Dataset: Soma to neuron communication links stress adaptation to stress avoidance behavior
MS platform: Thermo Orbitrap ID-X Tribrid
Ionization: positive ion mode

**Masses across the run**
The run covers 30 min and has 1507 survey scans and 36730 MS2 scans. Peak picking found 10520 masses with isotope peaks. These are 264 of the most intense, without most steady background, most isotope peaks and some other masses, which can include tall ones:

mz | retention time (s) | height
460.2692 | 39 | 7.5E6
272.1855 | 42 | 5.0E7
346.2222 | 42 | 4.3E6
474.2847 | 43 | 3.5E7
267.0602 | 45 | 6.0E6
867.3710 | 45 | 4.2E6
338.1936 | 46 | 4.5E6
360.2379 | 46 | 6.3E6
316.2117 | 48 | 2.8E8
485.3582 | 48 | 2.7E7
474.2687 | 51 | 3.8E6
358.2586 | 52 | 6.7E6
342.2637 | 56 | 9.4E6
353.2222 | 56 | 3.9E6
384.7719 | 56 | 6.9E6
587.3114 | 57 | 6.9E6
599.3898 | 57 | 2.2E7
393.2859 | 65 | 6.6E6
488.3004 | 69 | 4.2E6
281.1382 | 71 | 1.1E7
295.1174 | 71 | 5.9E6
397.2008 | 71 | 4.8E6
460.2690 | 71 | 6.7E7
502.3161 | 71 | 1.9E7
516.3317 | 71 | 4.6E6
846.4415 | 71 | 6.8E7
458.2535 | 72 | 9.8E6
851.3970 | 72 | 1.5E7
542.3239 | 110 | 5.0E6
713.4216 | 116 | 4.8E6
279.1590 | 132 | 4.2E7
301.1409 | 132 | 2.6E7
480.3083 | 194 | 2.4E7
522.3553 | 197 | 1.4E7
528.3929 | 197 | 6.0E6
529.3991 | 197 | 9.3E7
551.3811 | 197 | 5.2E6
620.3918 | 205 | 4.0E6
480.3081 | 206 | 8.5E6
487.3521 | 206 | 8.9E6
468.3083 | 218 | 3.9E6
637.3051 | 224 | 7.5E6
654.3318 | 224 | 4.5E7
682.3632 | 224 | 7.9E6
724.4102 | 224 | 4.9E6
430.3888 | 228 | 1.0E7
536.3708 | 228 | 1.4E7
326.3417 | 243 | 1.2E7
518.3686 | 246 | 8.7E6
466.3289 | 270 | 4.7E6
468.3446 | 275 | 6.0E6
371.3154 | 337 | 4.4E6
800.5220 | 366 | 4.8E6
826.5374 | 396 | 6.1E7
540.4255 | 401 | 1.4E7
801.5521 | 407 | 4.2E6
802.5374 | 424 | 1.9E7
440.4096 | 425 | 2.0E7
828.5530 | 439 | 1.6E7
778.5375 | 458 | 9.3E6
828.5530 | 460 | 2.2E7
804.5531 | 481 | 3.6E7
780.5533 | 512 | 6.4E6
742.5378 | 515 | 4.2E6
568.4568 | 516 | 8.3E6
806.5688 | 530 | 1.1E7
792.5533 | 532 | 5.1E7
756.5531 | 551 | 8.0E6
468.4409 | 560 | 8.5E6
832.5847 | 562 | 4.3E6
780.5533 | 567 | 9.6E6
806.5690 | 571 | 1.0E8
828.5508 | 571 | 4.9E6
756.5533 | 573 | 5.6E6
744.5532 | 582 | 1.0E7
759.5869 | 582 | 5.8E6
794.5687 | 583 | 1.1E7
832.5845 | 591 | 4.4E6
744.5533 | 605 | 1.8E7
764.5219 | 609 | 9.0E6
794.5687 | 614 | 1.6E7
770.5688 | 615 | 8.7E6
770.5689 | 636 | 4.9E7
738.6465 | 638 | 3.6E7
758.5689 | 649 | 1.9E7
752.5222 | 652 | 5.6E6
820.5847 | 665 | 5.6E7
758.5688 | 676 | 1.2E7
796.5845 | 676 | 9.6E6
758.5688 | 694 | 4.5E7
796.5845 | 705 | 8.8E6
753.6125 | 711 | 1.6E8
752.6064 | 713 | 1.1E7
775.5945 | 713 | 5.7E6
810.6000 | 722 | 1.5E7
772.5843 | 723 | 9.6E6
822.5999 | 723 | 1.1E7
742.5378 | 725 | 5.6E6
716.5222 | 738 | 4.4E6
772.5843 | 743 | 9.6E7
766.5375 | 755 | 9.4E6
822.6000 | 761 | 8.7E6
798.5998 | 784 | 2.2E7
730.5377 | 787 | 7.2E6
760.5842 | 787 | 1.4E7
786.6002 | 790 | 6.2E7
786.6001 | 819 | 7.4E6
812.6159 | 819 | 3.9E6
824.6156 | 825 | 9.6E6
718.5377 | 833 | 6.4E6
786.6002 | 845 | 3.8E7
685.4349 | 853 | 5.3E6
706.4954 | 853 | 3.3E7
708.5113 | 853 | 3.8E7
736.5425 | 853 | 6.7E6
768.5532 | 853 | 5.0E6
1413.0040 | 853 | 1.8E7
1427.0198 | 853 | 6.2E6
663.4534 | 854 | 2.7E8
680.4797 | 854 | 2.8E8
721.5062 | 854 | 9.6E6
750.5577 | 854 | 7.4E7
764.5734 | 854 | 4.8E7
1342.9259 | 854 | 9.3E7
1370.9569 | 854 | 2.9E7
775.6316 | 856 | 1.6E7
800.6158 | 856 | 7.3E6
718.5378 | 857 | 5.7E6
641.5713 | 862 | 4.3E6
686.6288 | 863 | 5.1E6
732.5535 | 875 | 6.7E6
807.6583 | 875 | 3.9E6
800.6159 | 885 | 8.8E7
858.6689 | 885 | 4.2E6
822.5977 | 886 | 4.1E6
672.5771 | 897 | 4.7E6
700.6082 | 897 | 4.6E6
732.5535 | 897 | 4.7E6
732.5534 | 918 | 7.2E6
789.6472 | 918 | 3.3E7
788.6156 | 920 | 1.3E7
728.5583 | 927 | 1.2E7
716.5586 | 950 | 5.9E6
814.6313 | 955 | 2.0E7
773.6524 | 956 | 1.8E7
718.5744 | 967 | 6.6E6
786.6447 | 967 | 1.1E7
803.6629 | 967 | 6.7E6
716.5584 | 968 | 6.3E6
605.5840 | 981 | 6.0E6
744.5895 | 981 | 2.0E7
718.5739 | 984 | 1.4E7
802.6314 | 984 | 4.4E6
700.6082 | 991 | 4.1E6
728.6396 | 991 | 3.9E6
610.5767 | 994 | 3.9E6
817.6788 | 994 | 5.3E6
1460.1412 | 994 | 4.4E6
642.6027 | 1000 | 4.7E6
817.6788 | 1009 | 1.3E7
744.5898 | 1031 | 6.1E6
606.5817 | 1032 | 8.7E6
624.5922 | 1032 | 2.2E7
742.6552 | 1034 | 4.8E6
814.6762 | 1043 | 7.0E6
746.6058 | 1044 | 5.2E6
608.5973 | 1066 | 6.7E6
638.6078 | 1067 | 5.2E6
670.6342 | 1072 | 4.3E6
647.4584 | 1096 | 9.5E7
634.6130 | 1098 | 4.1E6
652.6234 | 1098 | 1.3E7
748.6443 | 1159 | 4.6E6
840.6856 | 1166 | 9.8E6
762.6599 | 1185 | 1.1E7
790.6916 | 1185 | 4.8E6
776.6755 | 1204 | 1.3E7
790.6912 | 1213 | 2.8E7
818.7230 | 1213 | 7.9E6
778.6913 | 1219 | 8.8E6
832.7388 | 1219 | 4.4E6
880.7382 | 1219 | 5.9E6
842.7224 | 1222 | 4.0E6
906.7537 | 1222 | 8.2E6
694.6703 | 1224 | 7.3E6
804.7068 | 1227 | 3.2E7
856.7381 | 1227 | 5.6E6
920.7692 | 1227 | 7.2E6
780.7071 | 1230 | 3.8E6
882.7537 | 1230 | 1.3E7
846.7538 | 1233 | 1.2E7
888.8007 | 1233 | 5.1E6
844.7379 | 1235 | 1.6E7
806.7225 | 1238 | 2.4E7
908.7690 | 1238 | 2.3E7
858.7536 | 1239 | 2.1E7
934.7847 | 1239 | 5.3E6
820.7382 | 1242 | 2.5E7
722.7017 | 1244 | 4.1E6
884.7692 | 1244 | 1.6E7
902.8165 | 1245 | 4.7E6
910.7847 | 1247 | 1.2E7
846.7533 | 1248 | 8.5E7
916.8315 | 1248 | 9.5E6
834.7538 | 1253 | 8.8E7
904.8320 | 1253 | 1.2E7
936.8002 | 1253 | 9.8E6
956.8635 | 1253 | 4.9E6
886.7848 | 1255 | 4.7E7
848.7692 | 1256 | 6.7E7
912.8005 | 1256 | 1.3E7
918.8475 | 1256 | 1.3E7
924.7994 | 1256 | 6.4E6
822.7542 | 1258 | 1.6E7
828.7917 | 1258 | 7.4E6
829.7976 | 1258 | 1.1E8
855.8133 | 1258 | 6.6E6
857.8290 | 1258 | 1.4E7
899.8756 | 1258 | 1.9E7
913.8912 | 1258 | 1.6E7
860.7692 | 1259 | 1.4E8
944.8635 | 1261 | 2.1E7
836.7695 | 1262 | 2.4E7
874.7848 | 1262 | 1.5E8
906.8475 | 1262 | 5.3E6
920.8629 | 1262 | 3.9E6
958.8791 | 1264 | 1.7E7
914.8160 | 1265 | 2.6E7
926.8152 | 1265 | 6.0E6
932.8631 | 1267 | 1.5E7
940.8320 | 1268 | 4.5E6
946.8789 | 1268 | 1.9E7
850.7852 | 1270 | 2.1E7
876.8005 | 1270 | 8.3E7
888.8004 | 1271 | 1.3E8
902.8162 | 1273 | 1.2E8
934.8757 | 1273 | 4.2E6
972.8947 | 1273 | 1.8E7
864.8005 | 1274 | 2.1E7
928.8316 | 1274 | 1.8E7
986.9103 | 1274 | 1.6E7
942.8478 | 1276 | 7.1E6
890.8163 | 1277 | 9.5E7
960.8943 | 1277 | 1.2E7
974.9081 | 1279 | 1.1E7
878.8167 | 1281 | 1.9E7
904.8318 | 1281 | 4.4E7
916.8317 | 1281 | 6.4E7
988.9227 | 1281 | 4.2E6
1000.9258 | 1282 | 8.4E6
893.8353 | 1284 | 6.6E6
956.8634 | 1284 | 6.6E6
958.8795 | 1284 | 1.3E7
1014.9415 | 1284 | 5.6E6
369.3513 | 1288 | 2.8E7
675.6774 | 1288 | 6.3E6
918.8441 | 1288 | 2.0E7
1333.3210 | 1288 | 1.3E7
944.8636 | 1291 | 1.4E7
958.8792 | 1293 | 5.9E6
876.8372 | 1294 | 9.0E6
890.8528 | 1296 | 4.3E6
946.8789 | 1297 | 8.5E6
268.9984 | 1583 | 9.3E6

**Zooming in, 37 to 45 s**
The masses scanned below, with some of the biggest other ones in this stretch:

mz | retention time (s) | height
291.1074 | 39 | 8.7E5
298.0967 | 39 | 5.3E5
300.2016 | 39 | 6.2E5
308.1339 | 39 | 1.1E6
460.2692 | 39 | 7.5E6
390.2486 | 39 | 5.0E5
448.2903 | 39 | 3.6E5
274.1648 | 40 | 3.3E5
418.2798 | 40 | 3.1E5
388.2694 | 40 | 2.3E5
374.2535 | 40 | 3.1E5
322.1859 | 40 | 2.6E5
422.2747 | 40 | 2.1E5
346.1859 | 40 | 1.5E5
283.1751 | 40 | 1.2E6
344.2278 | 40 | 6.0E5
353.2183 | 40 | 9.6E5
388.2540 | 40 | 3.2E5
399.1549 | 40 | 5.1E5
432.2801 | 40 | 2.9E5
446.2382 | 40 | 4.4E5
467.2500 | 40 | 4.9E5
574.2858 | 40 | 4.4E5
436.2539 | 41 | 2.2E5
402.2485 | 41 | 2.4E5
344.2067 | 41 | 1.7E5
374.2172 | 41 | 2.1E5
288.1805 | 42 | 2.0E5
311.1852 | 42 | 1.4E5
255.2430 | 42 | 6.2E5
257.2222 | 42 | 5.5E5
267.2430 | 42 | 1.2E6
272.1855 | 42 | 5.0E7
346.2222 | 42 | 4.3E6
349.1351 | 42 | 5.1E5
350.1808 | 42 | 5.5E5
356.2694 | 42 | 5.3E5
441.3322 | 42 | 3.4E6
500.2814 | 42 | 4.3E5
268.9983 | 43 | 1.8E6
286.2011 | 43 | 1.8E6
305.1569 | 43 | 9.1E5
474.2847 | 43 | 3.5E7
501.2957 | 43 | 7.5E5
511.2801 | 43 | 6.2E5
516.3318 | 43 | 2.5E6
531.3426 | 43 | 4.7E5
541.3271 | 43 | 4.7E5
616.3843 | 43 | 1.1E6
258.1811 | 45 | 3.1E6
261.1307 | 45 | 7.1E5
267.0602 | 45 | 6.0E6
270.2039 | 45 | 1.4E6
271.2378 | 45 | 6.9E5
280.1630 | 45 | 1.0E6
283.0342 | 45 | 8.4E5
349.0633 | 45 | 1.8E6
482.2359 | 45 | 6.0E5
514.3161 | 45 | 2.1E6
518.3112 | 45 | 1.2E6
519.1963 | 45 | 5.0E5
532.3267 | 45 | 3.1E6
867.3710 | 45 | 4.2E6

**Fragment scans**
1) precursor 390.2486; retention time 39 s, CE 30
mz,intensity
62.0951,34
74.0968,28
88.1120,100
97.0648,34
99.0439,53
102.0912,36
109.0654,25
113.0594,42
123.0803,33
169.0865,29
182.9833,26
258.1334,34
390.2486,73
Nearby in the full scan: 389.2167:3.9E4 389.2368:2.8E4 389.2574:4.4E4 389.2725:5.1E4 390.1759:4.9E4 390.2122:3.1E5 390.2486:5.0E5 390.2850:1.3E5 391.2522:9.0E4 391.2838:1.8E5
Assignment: Tentative composition C19H36NO7+. A better scan would help confirm this. (p = 0.85).
Peaks:
- 390.2486 C19H36NO7+ (precursor)
- 258.1334 C12H20NO5+
- 169.0865 C9H13O3+
- 123.0803 C8H11O+
- 113.0594 C6H9O2+
- 109.0654 C7H9O+
- 102.0912 C5H12NO+
- 99.0439 C5H7O2+
- 97.0648 C6H9O+
- 88.1120 C5H14N+
- 74.0968 C4H12N+

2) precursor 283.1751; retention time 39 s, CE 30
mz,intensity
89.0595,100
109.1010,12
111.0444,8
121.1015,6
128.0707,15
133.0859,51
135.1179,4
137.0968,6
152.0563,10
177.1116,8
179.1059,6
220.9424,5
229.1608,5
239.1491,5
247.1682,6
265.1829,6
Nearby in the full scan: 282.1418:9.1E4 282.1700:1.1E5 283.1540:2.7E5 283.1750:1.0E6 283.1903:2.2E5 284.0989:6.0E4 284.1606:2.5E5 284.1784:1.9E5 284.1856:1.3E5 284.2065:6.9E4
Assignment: Tentatively Hexaethylene glycol, OCCOCCOCCOCCOCCOCCO or a related isomer (C12H26O7, [M+H]+). (p = 0.67). Likely class: Organooxygen compounds.
Peaks:
- 239.1491 C10H23O6+ (C2H4O lost)
- 179.1059 C11H15O2+
- 177.1116 C8H17O4+
- 137.0968 C9H13O+
- 133.0859 C6H13O3+
- 121.1015 C9H13+
- 111.0444 C6H7O2+
- 109.1010 C8H13+
- 89.0595 C4H9O2+
Candidates for C12H26O7 [M+H]+, with the chance of each:
- Hexaethylene glycol, OCCOCCOCCOCCOCCOCCO (0.44)
- not listed (0.56)

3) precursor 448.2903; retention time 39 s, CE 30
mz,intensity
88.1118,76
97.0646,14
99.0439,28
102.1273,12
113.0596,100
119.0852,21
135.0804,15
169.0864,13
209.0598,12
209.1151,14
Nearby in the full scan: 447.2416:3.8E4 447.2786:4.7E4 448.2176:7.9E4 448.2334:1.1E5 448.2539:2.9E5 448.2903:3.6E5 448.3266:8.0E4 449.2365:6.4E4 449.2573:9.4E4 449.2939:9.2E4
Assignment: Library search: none. Candidate ion formulas, none certain: C22H42NO8+, score 0.93. Under C22H42NO8+: fragments: 209.0598 C14H9O2+, 169.0864 C9H13O3+, 135.0804 C9H11O+, 119.0852 C9H11+, 113.0596 C6H9O2+, 102.1273 C6H16N+, 99.0439 C5H7O2+, 97.0646 C6H9O+, 88.1118 C5H14N+. The spectrum may be mixed.

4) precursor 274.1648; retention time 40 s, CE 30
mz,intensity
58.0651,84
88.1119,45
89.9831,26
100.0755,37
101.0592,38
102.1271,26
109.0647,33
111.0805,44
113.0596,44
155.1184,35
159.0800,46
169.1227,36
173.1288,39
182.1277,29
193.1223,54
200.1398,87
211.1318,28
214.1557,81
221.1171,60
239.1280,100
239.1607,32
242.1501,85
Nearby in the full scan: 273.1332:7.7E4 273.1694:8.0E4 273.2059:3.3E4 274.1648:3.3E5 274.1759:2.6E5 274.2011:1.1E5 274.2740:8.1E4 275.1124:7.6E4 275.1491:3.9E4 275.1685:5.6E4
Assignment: The ion is C13H24NO5+. A better scan would help confirm this. (p = 0.98) The spectrum may be mixed.
Peaks:
- 239.1280 C13H19O4+ (H2O + NH3 lost)
- 221.1171 C13H17O3+ (2 H2O + NH3 lost)
- 211.1318 C12H19O3+ (CH5NO2 lost)
- 193.1223 C12H17O2+
- 169.1227 C10H17O2+
- 159.0800 C11H11O+
- 113.0596 C6H9O2+
- 111.0805 C7H11O+
- 109.0647 C7H9O+
- 101.0592 C5H9O2+

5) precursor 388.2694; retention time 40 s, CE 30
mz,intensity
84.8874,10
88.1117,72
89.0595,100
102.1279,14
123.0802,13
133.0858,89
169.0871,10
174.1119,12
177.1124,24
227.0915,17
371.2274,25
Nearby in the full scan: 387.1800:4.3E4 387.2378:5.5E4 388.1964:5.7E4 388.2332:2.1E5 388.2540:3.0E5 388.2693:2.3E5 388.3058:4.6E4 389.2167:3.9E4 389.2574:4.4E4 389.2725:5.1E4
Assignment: Tentative composition C20H38NO6+. A better scan would help confirm this. (p = 0.88) The spectrum may be mixed.
Peaks:
- 177.1124 C8H17O4+
- 174.1119 C8H16NO3+
- 133.0858 C6H13O3+
- 123.0802 C8H11O+
- 102.1279 C6H16N+
- 89.0595 C4H9O2+
- 88.1117 C5H14N+

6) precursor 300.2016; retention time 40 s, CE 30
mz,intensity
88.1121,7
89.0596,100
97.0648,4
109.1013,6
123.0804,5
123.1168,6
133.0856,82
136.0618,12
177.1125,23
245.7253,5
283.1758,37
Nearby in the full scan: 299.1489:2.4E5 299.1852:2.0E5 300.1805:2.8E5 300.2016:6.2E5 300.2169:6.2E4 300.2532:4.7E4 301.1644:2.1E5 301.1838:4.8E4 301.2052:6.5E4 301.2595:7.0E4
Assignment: Elutes with scan 2, and together they fit one molecule, C12H26O7, as [M+H]+ there and [M+NH4]+ here. [M+NH4]+ of C12H26O7: Hexaethylene glycol, OCCOCCOCCOCCOCCOCCO. (p = 0.92).
Peaks:
- 133.0856 C6H13O3+ (piece *CCOCCOCCO)
- 123.1168 C9H15+
- 123.0804 C8H11O+
- 109.1013 C8H13+
- 97.0648 C6H9O+
- 89.0596 C4H9O2+ (piece *CCOCCO)
Candidates for C12H26O7 [M+NH4]+, with the chance of each:
- Hexaethylene glycol, OCCOCCOCCOCCOCCOCCO (0.92)
- not listed (0.08)

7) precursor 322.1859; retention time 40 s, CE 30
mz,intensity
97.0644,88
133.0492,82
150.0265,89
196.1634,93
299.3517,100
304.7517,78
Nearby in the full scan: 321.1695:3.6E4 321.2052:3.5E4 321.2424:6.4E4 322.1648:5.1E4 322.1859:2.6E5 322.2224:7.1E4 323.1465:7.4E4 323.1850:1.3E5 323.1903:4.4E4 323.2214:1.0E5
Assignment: The ion is C14H28NO7+. A better scan would help confirm this. Some main peaks are unassigned, so the spectrum may be mixed.

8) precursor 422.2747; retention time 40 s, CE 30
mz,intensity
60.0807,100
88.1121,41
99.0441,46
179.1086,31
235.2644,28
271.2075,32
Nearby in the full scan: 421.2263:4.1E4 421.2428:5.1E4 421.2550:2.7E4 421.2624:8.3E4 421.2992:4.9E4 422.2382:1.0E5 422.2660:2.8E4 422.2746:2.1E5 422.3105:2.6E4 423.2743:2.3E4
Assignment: Tentative composition C20H40NO8+. Another ion of the same compound would help confirm this. (p = 0.72).
Peaks:
- 99.0441 C5H7O2+
- 88.1121 C5H14N+
- 60.0807 C3H10N+

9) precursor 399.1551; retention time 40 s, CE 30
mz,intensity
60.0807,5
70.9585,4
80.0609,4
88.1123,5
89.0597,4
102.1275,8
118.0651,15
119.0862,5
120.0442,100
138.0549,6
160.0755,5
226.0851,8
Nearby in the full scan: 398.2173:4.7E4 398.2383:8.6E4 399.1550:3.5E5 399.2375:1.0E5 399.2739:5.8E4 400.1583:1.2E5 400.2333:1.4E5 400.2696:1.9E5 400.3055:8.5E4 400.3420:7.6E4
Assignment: Tentatively Nc1ccccc1C(=O)OCC1OC(n2ccc3ccccc32)C(O)C(O)C1O (C21H22N2O6, [M+H]+). (p = 0.64).
Peaks:
- 226.0851 C14H12NO2+
- 160.0755 C10H10NO+
- 138.0549 C7H8NO2+
- 120.0442 C7H6NO+
- 119.0862 C9H11+
- 118.0651 C8H8N+
- 88.1123 C5H14N+
- 60.0807 C3H10N+
Candidates for C21H22N2O6 [M+H]+, with the chance of each:
- Nc1ccccc1C(=O)OCC1OC(n2ccc3ccccc32)C(O)C(O)C1O (0.64)
- not listed (0.36)

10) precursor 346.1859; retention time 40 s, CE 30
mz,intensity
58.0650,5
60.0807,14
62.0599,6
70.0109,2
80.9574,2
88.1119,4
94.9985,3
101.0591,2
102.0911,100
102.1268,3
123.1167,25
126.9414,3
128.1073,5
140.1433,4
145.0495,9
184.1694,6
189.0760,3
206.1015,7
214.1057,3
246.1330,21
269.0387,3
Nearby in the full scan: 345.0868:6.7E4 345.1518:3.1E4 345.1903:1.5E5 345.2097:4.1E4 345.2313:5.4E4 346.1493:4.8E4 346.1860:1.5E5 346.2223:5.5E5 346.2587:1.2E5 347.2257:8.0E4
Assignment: Tentative composition C16H28NO7+. (p = 0.60) The spectrum may be mixed.
Peaks:
- 246.1330 C11H20NO5+
- 206.1015 C8H16NO5+
- 184.1694 C11H22NO+
- 145.0495 C6H9O4+
- 128.1073 C7H14NO+
- 123.1167 C9H15+
- 102.0911 C5H12NO+
- 88.1119 C5H14N+
- 62.0599 C2H8NO+
- 60.0807 C3H10N+
- 58.0650 C3H8N+

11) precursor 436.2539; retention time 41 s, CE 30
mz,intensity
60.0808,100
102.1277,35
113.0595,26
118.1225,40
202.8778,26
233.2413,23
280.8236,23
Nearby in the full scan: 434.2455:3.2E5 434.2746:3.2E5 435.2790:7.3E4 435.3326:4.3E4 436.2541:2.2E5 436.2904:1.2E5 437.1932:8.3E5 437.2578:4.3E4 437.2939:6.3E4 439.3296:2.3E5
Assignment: Tentative composition C20H38NO9+. A better scan would help confirm this. (p = 0.87).
Peaks:
- 113.0595 C6H9O2+

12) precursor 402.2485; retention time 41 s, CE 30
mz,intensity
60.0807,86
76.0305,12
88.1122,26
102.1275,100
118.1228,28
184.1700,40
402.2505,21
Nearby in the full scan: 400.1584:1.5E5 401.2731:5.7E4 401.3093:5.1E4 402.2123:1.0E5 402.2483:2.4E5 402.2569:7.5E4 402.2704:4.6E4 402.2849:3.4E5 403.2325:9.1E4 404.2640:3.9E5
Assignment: Tentative composition C20H36NO7+. Another ion of the same compound would help confirm this. (p = 0.75) The spectrum may be mixed.
Peaks:
- 402.2505 C20H36NO7+ (precursor)
- 184.1700 C11H22NO+
- 118.1228 C6H16NO+
- 102.1275 C6H16N+
- 88.1122 C5H14N+
- 76.0305 C6H4+•
- 60.0807 C3H10N+

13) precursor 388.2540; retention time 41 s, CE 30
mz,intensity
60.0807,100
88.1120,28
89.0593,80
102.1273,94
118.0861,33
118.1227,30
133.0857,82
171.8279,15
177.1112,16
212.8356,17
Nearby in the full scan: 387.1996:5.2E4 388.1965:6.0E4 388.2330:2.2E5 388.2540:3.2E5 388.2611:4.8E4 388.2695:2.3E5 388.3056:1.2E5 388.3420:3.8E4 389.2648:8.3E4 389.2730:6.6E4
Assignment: Tentative composition C16H38NO9+. (p = 0.55) The spectrum may be mixed.
Peaks:
- 177.1112 C8H17O4+
- 133.0857 C6H13O3+
- 89.0593 C4H9O2+

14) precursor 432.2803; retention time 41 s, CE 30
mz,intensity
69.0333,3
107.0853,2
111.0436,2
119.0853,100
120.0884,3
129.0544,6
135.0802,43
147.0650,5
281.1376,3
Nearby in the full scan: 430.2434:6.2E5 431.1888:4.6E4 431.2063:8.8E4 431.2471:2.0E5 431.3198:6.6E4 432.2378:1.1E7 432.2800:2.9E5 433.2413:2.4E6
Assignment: Likely Nonaethylene glycol, OCCOCCOCCOCCOCCOCCOCCOCCOCCO (C18H38O10, [M+NH4]+). A better scan would help confirm this. (p = 0.85) The spectrum may be mixed.
Peaks:
- 147.0650 C6H11O4+
- 135.0802 C9H11O+
- 129.0544 C6H9O3+
- 119.0853 C9H11+
Candidates for C18H38O10 [M+NH4]+, with the chance of each:
- Nonaethylene glycol, OCCOCCOCCOCCOCCOCCOCCOCCOCCO (0.85)
- not listed (0.15)

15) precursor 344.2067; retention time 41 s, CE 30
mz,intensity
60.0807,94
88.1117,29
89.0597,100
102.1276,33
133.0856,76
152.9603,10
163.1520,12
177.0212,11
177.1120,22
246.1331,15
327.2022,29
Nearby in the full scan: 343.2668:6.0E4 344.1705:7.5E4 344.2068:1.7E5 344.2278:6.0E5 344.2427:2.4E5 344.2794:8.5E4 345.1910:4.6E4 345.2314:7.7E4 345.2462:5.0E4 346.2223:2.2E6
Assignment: Tentative composition C17H30NO6+. (p = 0.87) The spectrum may be mixed.
Peaks:
- 246.1331 C11H20NO5+ (C6H10O lost)
- 177.1120 C8H17O4+
- 133.0856 C6H13O3+
- 102.1276 C6H16N+
- 89.0597 C4H9O2+
- 88.1117 C5H14N+
- 60.0807 C3H10N+

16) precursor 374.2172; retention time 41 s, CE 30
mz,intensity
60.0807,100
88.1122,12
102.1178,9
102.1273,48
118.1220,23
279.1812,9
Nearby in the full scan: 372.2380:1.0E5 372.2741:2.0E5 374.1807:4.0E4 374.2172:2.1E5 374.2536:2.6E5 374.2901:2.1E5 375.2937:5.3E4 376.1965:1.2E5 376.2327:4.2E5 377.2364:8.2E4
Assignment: Tentative composition C18H32NO7+. A better scan would help confirm this. (p = 0.83) The spectrum may be mixed.
Peaks:
- 118.1220 C6H16NO+
- 102.1273 C6H16N+
- 88.1122 C5H14N+
- 60.0807 C3H10N+

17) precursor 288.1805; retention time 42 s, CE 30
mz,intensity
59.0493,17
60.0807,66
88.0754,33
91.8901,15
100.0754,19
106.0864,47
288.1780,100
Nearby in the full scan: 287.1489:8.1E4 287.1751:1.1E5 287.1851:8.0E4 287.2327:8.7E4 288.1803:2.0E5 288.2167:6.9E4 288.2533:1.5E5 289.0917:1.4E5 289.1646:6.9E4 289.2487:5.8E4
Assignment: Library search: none. Candidate ion formulas, none certain: C14H26NO5+, score 0.91. Top candidate: [M+H]+ of C14H25NO5. Under C14H26NO5+: peaks explained: 106.0864 C4H12NO2+, 100.0754 C5H10NO+, 88.0754 C4H10NO+, 60.0807 C3H10N+, 59.0493 C3H7O+. The spectrum may be mixed.

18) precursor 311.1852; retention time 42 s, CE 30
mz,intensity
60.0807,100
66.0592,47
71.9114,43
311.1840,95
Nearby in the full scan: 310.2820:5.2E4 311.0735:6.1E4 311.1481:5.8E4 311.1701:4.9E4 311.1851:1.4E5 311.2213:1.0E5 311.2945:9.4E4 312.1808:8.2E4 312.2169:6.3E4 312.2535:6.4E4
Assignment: Tentative composition C17H27O5+. A better scan would help confirm this. The spectrum may be mixed.

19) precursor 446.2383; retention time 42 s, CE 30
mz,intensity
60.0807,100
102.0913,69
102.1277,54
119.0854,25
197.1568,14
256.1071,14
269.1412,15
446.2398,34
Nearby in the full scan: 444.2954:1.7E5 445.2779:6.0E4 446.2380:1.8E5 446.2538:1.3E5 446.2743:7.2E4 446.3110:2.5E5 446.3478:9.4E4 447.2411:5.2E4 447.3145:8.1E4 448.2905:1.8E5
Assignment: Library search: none. Formula: undetermined. Fragments with one fitting formula: 119.0854 C9H11+, 102.1277 C6H16N+, 102.0913 C5H12NO+, 60.0807 C3H10N+. The spectrum may be mixed.

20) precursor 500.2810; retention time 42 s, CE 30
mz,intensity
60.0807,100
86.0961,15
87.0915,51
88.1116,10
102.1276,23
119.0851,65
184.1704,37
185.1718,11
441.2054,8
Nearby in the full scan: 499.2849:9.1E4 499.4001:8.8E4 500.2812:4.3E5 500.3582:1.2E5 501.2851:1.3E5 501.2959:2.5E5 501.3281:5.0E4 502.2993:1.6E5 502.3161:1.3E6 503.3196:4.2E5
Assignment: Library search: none. Formula: undetermined. Fragments with one fitting formula: 119.0851 C9H11+, 102.1276 C6H16N+, 88.1116 C5H14N+, 87.0915 C4H11N2+, 86.0961 C5H12N+, 60.0807 C3H10N+.

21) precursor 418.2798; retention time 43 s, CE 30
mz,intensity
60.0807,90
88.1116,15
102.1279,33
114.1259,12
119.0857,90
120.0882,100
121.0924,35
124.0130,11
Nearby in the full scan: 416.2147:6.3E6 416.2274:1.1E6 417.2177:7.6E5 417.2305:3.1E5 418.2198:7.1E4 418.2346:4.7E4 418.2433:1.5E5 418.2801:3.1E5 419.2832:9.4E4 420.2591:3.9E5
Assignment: Tentative composition C21H40NO7+. A better scan would help confirm this. (p = 0.75).
Peaks:
- 119.0857 C9H11+
- 102.1279 C6H16N+
- 88.1116 C5H14N+
- 60.0807 C3H10N+

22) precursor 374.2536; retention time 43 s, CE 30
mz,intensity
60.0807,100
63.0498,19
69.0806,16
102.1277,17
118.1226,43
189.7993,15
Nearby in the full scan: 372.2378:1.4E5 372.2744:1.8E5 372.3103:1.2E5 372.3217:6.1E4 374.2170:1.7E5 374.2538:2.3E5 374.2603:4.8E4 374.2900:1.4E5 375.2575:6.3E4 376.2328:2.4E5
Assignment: Tentative composition C19H36NO6+. A better scan would help confirm this. (p = 0.71) The spectrum may be mixed.
Peaks:
- 118.1226 C6H16NO+
- 102.1277 C6H16N+
- 60.0807 C3H10N+
Candidates for C19H35NO6 [M+H]+, with the chance of each:
- Dodecanedioylcarnitine, C[N+](C)(C)C(CCC(=O)[O-])OC(=O)CCCCCCCCCCC(=O)O (0.11)
- not listed (0.89)

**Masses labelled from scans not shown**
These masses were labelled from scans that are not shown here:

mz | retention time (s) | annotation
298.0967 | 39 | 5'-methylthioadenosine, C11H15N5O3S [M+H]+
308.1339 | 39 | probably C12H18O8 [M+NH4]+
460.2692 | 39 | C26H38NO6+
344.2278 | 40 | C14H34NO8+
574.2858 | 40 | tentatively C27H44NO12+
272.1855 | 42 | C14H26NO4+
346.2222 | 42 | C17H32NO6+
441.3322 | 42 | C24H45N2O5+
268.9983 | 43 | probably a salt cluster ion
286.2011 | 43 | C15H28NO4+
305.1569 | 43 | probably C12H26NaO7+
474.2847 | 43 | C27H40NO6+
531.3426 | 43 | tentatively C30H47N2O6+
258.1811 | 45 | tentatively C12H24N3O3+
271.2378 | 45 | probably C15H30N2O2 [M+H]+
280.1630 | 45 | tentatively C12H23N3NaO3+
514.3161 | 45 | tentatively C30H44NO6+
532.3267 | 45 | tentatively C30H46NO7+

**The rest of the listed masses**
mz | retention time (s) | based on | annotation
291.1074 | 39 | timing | probably [M+H]+ of the molecule that gives 308.1339 (C12H18O8)
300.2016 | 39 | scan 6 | Hexaethylene glycol, C12H26O7 [M+NH4]+, usually a lab contaminant
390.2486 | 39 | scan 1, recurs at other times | tentatively C19H36NO7+ (perhaps background, or a peak's tail)
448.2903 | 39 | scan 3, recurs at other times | unlabelled (perhaps background, or a peak's tail)
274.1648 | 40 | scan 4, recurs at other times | probably C13H24NO5+ (the spectrum may be mixed) (perhaps background, or a peak's tail)
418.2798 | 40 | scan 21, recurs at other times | tentatively C21H40NO7+ (perhaps background, or a peak's tail)
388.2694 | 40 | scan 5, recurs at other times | tentatively C20H38NO6+ (the spectrum may be mixed) (perhaps background, or a peak's tail)
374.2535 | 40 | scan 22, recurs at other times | tentatively C19H36NO6+ (the spectrum may be mixed) (perhaps background, or a peak's tail)
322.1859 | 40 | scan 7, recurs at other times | probably C14H28NO7+ (the spectrum may be mixed) (perhaps background, or a peak's tail)
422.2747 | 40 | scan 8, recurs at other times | tentatively C20H40NO8+ (perhaps background, or a peak's tail)
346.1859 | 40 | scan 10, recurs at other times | tentatively C16H28NO7+ (the spectrum may be mixed) (perhaps background, or a peak's tail)
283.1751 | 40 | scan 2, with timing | probably [M+H]+ of the molecule that gives 300.2016 (Hexaethylene glycol), usually a lab contaminant
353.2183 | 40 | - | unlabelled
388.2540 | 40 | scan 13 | tentatively C16H38NO9+ (the spectrum may be mixed)
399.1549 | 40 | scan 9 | tentatively Nc1ccccc1C(=O)OCC1OC(n2ccc3ccccc32)C(O)C(O)C1O, C21H22N2O6 [M+H]+
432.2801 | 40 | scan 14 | likely Nonaethylene glycol, C18H38O10 [M+NH4]+ (the spectrum may be mixed), usually a lab contaminant
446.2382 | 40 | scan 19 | unlabelled
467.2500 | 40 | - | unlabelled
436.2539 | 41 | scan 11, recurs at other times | tentatively C20H38NO9+ (perhaps background, or a peak's tail)
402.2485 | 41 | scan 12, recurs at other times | tentatively C20H36NO7+ (the spectrum may be mixed) (perhaps background, or a peak's tail)
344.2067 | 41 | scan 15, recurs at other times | tentatively C17H30NO6+ (the spectrum may be mixed) (perhaps background, or a peak's tail)
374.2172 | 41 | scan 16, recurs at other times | tentatively C18H32NO7+ (the spectrum may be mixed) (perhaps background, or a peak's tail)
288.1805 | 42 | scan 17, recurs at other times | unlabelled (perhaps background, or a peak's tail)
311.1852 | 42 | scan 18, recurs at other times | tentatively C17H27O5+ (the spectrum may be mixed) (perhaps background, or a peak's tail)
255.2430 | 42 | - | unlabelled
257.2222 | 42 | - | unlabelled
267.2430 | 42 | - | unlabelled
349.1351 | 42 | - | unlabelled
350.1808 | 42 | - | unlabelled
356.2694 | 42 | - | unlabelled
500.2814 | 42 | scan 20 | unlabelled
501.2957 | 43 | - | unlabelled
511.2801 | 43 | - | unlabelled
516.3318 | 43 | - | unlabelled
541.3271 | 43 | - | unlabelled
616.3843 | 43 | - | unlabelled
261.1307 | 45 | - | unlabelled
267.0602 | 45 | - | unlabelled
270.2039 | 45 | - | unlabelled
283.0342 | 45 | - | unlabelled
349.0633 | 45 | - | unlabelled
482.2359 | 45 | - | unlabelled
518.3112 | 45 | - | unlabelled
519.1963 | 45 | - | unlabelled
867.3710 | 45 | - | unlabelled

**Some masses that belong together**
- At 39 s, 2 masses probably come from one molecule, Hexaethylene glycol (C12H26O7), usually a lab contaminant: 300.2016 [M+NH4]+ and 283.1751 [M+H]+.
- At 39 s, 2 masses probably come from one molecule, C12H18O8: 308.1339 [M+NH4]+ and 291.1074 [M+H]+.